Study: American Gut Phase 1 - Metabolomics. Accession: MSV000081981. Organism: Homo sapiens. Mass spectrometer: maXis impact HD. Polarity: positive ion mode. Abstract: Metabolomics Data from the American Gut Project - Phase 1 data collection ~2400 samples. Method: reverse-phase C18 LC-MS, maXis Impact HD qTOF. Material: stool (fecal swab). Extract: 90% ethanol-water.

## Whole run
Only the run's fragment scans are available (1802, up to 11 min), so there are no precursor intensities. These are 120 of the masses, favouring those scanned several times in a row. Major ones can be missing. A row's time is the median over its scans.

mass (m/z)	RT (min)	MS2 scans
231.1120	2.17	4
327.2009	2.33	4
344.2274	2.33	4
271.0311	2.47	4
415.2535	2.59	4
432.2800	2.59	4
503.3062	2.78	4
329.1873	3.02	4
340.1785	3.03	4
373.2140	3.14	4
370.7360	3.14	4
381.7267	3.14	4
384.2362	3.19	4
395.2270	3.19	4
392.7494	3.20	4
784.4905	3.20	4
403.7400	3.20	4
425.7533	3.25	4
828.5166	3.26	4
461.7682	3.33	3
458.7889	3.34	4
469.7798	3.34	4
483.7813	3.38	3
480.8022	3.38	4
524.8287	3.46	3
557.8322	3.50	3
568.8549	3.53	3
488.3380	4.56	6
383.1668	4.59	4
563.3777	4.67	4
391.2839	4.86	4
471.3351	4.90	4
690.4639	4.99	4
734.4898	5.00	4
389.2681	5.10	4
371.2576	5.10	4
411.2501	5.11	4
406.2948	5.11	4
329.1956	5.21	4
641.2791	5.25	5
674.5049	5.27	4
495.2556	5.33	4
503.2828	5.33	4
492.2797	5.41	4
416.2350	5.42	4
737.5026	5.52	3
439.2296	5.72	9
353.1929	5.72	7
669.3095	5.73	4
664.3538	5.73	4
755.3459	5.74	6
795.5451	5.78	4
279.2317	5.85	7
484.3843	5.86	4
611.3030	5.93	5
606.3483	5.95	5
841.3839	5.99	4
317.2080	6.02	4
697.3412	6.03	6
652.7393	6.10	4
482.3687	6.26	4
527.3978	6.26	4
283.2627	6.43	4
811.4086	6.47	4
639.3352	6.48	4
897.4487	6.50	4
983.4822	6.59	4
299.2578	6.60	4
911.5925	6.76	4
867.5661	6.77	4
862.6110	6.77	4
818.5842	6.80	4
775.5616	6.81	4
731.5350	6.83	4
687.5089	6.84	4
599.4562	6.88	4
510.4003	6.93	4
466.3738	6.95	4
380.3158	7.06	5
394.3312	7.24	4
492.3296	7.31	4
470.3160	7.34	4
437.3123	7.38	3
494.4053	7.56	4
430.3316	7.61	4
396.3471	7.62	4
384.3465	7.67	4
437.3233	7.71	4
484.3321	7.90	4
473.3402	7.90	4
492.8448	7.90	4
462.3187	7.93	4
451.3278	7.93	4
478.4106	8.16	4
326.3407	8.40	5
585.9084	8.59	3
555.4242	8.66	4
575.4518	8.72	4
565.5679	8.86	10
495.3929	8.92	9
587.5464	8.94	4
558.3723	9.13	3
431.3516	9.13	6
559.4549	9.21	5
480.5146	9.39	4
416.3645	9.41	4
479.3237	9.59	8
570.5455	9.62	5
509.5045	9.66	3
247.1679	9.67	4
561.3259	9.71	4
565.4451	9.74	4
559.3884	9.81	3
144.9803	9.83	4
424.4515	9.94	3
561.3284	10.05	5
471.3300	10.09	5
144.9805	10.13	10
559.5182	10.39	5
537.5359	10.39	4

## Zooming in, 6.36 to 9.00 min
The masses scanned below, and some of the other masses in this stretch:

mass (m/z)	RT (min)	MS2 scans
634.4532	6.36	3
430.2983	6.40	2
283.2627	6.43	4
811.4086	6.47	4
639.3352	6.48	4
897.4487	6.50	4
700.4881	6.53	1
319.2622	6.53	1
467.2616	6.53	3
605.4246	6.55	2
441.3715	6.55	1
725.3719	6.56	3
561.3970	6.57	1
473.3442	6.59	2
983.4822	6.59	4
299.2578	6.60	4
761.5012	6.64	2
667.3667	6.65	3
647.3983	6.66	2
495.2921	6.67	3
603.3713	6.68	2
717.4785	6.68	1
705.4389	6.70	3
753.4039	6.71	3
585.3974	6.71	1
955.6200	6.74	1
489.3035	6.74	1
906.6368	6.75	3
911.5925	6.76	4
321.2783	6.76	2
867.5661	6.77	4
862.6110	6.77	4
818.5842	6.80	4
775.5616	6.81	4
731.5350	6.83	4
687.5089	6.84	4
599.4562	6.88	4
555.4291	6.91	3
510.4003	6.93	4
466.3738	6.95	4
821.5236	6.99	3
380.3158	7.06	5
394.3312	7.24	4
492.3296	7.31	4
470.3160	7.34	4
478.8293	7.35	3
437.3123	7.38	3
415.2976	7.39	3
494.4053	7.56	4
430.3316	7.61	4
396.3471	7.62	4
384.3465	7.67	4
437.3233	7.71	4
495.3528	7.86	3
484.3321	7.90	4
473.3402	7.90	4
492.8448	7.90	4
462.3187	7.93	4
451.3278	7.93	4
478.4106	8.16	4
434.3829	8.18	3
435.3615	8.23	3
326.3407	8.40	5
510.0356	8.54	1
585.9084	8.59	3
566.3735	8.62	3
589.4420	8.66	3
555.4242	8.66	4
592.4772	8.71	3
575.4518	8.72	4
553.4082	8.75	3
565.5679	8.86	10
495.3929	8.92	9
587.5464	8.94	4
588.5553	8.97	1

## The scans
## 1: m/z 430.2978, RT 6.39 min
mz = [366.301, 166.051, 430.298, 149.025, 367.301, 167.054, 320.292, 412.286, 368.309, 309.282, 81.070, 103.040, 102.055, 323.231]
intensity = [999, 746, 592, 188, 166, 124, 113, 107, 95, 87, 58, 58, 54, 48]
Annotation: Likely formula C23H43NO4S ([M+H]+, ion C23H44NO4S+).

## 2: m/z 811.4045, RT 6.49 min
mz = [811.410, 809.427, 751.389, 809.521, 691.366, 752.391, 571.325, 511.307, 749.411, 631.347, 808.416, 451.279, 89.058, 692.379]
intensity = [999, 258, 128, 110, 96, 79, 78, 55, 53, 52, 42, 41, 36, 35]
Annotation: Best ion formula, uncertain: C39H64NaO16+. A better scan would help confirm this.

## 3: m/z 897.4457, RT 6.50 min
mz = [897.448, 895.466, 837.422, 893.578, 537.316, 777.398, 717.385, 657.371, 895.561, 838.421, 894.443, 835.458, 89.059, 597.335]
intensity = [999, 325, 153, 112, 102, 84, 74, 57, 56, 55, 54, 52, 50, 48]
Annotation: Neutral losses: C2H4O2 to 837.422. Small ions: 89.059 C4H9O2+. Often a marker: 89.059 (polyethylene glycol unit); isomers are possible.

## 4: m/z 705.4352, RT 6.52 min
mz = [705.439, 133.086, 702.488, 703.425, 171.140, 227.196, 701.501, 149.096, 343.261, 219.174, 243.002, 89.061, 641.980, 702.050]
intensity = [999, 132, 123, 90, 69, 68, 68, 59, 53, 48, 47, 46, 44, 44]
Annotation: Small ions: 149.096 C10H13O+.

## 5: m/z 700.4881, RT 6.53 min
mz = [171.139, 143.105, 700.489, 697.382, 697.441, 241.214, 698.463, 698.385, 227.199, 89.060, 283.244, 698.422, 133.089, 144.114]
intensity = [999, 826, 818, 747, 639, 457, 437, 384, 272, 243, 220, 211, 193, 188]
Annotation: Small ions: 89.060 C4H9O2+. Often a marker: 89.060 (polyethylene glycol unit); isomers are possible.

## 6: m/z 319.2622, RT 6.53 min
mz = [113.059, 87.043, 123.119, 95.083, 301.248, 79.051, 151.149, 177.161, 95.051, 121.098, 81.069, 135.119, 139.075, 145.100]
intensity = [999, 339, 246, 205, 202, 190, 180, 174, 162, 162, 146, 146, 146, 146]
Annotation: Tentative formulas, best first: C21H35O2+ 0.28. Small ions: 145.100 C11H13+, 87.043 C4H7O2+, 81.069 C6H9+.

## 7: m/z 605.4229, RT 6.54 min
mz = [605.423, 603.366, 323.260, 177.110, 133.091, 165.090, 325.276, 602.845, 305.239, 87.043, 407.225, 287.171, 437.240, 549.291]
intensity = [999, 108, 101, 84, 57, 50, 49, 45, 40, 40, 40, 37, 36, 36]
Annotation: Best ion formula, uncertain: C30H62NaO10+. A better scan would help confirm this.

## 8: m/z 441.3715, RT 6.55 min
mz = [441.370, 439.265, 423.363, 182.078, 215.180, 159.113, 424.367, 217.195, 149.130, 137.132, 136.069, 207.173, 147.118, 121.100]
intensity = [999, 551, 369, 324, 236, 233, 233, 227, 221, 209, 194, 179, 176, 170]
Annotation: Best ion formula, uncertain: C30H49O2+. Some main peaks are unassigned, so the spectrum may be mixed.

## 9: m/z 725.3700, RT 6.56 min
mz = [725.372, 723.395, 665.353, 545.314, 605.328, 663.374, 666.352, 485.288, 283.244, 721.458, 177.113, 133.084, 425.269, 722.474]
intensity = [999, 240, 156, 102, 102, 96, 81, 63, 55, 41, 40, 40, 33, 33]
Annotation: Best ion formula, uncertain: C35H58NaO14+. A better scan would help confirm this.

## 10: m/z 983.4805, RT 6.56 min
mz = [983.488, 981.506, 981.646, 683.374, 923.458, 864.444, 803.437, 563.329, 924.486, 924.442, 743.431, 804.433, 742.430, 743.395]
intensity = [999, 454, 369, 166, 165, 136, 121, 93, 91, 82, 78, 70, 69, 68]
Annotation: Neutral losses: C2H4O2 to 923.458.

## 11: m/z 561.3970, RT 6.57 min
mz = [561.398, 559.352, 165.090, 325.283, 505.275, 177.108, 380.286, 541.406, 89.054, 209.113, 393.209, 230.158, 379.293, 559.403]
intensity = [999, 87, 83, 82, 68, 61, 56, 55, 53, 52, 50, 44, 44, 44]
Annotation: Best ion formula, uncertain: C28H58NaO9+. A better scan would help confirm this.

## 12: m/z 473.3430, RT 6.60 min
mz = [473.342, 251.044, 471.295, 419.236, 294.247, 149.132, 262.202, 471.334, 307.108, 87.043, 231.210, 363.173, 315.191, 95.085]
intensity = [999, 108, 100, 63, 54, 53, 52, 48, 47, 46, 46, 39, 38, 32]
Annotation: Best ion formula, uncertain: C24H50NaO7+. This ion alone may not settle the call.

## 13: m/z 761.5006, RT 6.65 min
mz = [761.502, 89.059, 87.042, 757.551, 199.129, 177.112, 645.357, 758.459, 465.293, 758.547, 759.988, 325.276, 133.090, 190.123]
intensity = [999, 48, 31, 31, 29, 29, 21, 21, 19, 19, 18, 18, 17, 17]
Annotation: Best ion formula, uncertain: C40H73O13+. A better scan would help confirm this.

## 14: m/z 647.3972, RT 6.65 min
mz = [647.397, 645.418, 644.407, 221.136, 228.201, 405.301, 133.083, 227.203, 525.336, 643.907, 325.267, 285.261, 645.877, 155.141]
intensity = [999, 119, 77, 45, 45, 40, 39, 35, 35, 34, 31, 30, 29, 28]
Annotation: Unknown.

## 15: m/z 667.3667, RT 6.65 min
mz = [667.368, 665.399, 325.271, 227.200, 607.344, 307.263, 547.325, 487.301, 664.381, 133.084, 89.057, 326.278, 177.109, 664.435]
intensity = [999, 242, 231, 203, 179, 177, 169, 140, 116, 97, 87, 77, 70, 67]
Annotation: Neutral losses: C2H4O2 to 607.344, C6H12O6 to 487.301.

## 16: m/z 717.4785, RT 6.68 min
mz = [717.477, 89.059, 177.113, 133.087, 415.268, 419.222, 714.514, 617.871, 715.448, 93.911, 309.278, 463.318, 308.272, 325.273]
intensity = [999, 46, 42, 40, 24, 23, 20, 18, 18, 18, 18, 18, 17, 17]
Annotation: Best ion formula, uncertain: C38H69O12+. A better scan would help confirm this.

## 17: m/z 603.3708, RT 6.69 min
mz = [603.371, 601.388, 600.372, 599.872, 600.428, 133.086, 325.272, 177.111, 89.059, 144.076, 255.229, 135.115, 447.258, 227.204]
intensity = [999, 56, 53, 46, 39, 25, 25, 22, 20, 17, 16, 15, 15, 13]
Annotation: Best ion formula, uncertain: C29H56NaO11+. This ion alone may not settle the call.

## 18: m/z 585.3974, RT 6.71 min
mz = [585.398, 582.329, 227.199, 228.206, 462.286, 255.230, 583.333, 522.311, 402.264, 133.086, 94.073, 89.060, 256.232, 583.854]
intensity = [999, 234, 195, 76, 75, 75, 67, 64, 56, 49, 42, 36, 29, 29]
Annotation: Best ion formula, uncertain: C32H57O9+. A better scan would help confirm this.

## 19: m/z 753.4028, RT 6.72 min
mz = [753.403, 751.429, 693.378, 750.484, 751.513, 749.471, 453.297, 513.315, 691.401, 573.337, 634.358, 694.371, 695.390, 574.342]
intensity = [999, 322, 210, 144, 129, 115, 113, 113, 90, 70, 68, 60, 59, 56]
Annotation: Neutral losses: C2H4O2 to 693.378, C6H12O6 to 573.337.

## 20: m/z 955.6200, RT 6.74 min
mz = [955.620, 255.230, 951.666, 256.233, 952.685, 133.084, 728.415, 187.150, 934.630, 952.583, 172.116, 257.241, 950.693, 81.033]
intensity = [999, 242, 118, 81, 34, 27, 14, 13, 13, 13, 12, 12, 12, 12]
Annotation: Composition C46H92NaO18+; not identified further. This ion alone may not settle the call.

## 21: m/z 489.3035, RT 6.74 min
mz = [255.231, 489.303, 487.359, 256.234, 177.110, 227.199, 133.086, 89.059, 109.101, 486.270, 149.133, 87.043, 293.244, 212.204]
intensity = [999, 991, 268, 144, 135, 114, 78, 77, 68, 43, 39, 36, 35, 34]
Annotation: Best ion formula, uncertain: C25H45O9+. The call may need more than this one scan.
Assigned peaks: m/z 89.059 C4H9O2+; m/z 109.101 C8H13+; m/z 227.199 C14H27O2+; m/z 255.231 C16H31O2+; m/z 489.303 precursor

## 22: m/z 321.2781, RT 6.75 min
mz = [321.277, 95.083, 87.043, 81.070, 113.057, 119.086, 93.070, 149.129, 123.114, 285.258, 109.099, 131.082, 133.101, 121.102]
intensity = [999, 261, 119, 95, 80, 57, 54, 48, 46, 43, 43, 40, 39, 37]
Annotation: Likely formula C21H36O2 ([M+H]+, ion C21H37O2+).

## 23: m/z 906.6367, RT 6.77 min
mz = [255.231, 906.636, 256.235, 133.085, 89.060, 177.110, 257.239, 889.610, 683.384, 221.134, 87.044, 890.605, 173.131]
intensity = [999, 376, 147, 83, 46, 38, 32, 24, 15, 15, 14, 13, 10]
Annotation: Likely CCCCCCCCCCCCCC(=O)OCCOCCOCCOCCOCCOCCOCCOCCOCCOCCOCCOCCOCCOCCOCCO or a close isomer (C44H88O17, [M+NH4]+). Class: Fatty Acyls.
Assigned peaks: m/z 89.060 C4H9O2+; m/z 255.231 C16H31O2+; m/z 906.636 precursor

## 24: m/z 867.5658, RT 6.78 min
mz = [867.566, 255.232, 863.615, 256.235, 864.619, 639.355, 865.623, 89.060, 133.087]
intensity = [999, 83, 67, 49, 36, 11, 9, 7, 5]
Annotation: Best ion formula, uncertain: C42H84NaO16+. This ion alone may not settle the call.

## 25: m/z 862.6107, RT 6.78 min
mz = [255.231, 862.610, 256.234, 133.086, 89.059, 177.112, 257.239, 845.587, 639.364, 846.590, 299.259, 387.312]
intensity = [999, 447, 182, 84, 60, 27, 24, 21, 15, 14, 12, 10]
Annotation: Likely CCCCCCCCCCCCCC(=O)OCCOCCOCCOCCOCCOCCOCCOCCOCCOCCOCCOCCOCCOCCO or a close isomer (C42H84O16, [M+NH4]+). Class: Fatty Acyls.
Assigned peaks: m/z 89.059 C4H9O2+; m/z 255.231 C16H31O2+; m/z 862.610 precursor

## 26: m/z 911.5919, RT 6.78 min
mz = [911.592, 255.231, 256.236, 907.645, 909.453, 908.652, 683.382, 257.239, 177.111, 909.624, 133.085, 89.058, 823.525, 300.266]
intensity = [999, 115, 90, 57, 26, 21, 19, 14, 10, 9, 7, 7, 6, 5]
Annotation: Comes out with scan 23, and together they fit one molecule, C44H88O17, as [M+NH4]+ there and [M+Na]+ here. Likely CCCCCCCCCCCCCC(=O)OCCOCCOCCOCCOCCOCCOCCOCCOCCOCCOCCOCCOCCOCCOCCO or a close isomer (C44H88O17, [M+Na]+).

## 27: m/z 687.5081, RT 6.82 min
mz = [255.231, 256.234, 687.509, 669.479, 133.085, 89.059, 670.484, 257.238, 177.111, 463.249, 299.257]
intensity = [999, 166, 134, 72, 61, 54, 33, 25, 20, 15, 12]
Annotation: Best ion formula, uncertain: C35H73O12+. What was isolated is the M+2 isotope of that ion.

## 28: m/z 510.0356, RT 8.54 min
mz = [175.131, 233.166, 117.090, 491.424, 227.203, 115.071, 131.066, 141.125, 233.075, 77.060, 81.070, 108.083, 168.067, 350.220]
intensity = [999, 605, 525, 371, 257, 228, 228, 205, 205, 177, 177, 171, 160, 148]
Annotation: Small ions: 81.070 C6H9+, 77.060 C3H9O2+.

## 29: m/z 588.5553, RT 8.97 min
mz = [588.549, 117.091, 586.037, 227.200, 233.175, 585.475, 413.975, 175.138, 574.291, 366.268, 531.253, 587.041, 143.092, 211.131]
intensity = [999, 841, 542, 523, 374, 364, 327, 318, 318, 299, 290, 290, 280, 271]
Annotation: Small ions: 117.091 C6H13O2+.

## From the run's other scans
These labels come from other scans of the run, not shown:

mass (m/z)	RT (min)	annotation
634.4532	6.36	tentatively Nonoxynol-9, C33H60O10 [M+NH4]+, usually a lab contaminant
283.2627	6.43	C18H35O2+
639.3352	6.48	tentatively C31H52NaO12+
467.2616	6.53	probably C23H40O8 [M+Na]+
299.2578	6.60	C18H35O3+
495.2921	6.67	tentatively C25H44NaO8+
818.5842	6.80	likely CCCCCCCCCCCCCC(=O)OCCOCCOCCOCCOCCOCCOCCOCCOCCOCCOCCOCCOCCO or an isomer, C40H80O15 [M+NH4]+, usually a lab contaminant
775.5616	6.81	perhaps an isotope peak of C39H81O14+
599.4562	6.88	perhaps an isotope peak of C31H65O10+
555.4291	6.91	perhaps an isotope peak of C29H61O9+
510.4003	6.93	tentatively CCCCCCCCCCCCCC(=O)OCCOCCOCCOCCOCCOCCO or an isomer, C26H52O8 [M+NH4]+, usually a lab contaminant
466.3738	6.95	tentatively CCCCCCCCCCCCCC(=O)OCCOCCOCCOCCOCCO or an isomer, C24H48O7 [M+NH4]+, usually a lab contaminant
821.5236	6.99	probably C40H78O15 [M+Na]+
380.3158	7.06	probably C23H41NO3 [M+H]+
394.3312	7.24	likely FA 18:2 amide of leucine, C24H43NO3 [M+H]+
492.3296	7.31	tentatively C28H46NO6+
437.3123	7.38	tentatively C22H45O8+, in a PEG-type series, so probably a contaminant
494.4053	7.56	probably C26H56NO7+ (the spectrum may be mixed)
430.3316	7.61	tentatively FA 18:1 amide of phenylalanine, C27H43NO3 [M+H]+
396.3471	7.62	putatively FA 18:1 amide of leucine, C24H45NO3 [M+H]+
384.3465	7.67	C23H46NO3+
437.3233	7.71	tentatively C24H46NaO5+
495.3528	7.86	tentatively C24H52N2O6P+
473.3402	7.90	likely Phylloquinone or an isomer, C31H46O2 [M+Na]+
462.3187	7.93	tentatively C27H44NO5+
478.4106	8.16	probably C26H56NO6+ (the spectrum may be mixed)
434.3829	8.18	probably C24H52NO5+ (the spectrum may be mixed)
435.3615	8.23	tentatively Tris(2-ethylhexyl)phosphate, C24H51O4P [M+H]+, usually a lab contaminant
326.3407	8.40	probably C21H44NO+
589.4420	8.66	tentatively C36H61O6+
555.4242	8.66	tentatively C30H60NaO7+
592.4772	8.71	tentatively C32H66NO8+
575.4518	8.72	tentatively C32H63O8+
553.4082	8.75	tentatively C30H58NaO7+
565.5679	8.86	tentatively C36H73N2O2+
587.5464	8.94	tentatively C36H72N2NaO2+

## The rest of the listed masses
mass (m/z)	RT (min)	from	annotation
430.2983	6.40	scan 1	probably C23H43NO4S [M+H]+
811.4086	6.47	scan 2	tentatively C39H64NaO16+
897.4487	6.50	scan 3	unlabelled
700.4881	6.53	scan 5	unlabelled
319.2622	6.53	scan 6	unlabelled
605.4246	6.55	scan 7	tentatively C30H62NaO10+
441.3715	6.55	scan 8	tentatively C30H49O2+ (the spectrum may be mixed)
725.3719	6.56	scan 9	tentatively C35H58NaO14+
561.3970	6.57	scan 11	tentatively C28H58NaO9+
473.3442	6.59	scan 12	tentatively C24H50NaO7+
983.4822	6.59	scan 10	unlabelled
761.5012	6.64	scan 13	tentatively C40H73O13+
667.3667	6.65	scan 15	unlabelled
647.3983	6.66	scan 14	unlabelled
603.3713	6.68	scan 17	tentatively C29H56NaO11+
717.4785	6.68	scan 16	tentatively C38H69O12+
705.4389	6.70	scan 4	unlabelled
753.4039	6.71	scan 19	unlabelled
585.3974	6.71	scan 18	tentatively C32H57O9+
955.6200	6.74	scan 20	probably C46H92NaO18+
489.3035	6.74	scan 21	tentatively C25H45O9+
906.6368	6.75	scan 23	likely CCCCCCCCCCCCCC(=O)OCCOCCOCCOCCOCCOCCOCCOCCOCCOCCOCCOCCOCCOCCOCCO or an isomer, C44H88O17 [M+NH4]+, usually a lab contaminant
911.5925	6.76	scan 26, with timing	probably [M+Na]+ of the molecule that gives 906.6368 (C44H88O17), usually a lab contaminant
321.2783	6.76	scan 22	probably C21H36O2 [M+H]+
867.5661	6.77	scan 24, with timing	probably [M+Na]+ of the molecule that gives 862.6110 (C42H84O16), usually a lab contaminant
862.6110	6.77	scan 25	likely CCCCCCCCCCCCCC(=O)OCCOCCOCCOCCOCCOCCOCCOCCOCCOCCOCCOCCOCCOCCO or an isomer, C42H84O16 [M+NH4]+, usually a lab contaminant
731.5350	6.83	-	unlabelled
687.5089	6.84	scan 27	perhaps an isotope peak of C35H73O12+
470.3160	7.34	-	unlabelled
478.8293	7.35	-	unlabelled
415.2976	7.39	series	likely an ethoxylated polymer, one of a series 44.026 Da apart in neutral mass
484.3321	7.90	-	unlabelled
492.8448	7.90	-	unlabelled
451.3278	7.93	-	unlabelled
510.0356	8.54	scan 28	unlabelled
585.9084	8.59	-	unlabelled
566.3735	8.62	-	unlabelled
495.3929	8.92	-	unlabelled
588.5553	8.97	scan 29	unlabelled

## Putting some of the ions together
- At 6.75 min, 2 masses probably come from one molecule, likely CCCCCCCCCCCCCC(=O)OCCOCCOCCOCCOCCOCCOCCOCCOCCOCCOCCOCCOCCOCCOCCO or an isomer (C44H88O17), usually a lab contaminant: 906.6368 [M+NH4]+ and 911.5925 [M+Na]+.
- At 6.77 min, 2 masses probably come from one molecule, likely CCCCCCCCCCCCCC(=O)OCCOCCOCCOCCOCCOCCOCCOCCOCCOCCOCCOCCOCCOCCO or an isomer (C42H84O16), usually a lab contaminant: 862.6110 [M+NH4]+ and 867.5661 [M+Na]+.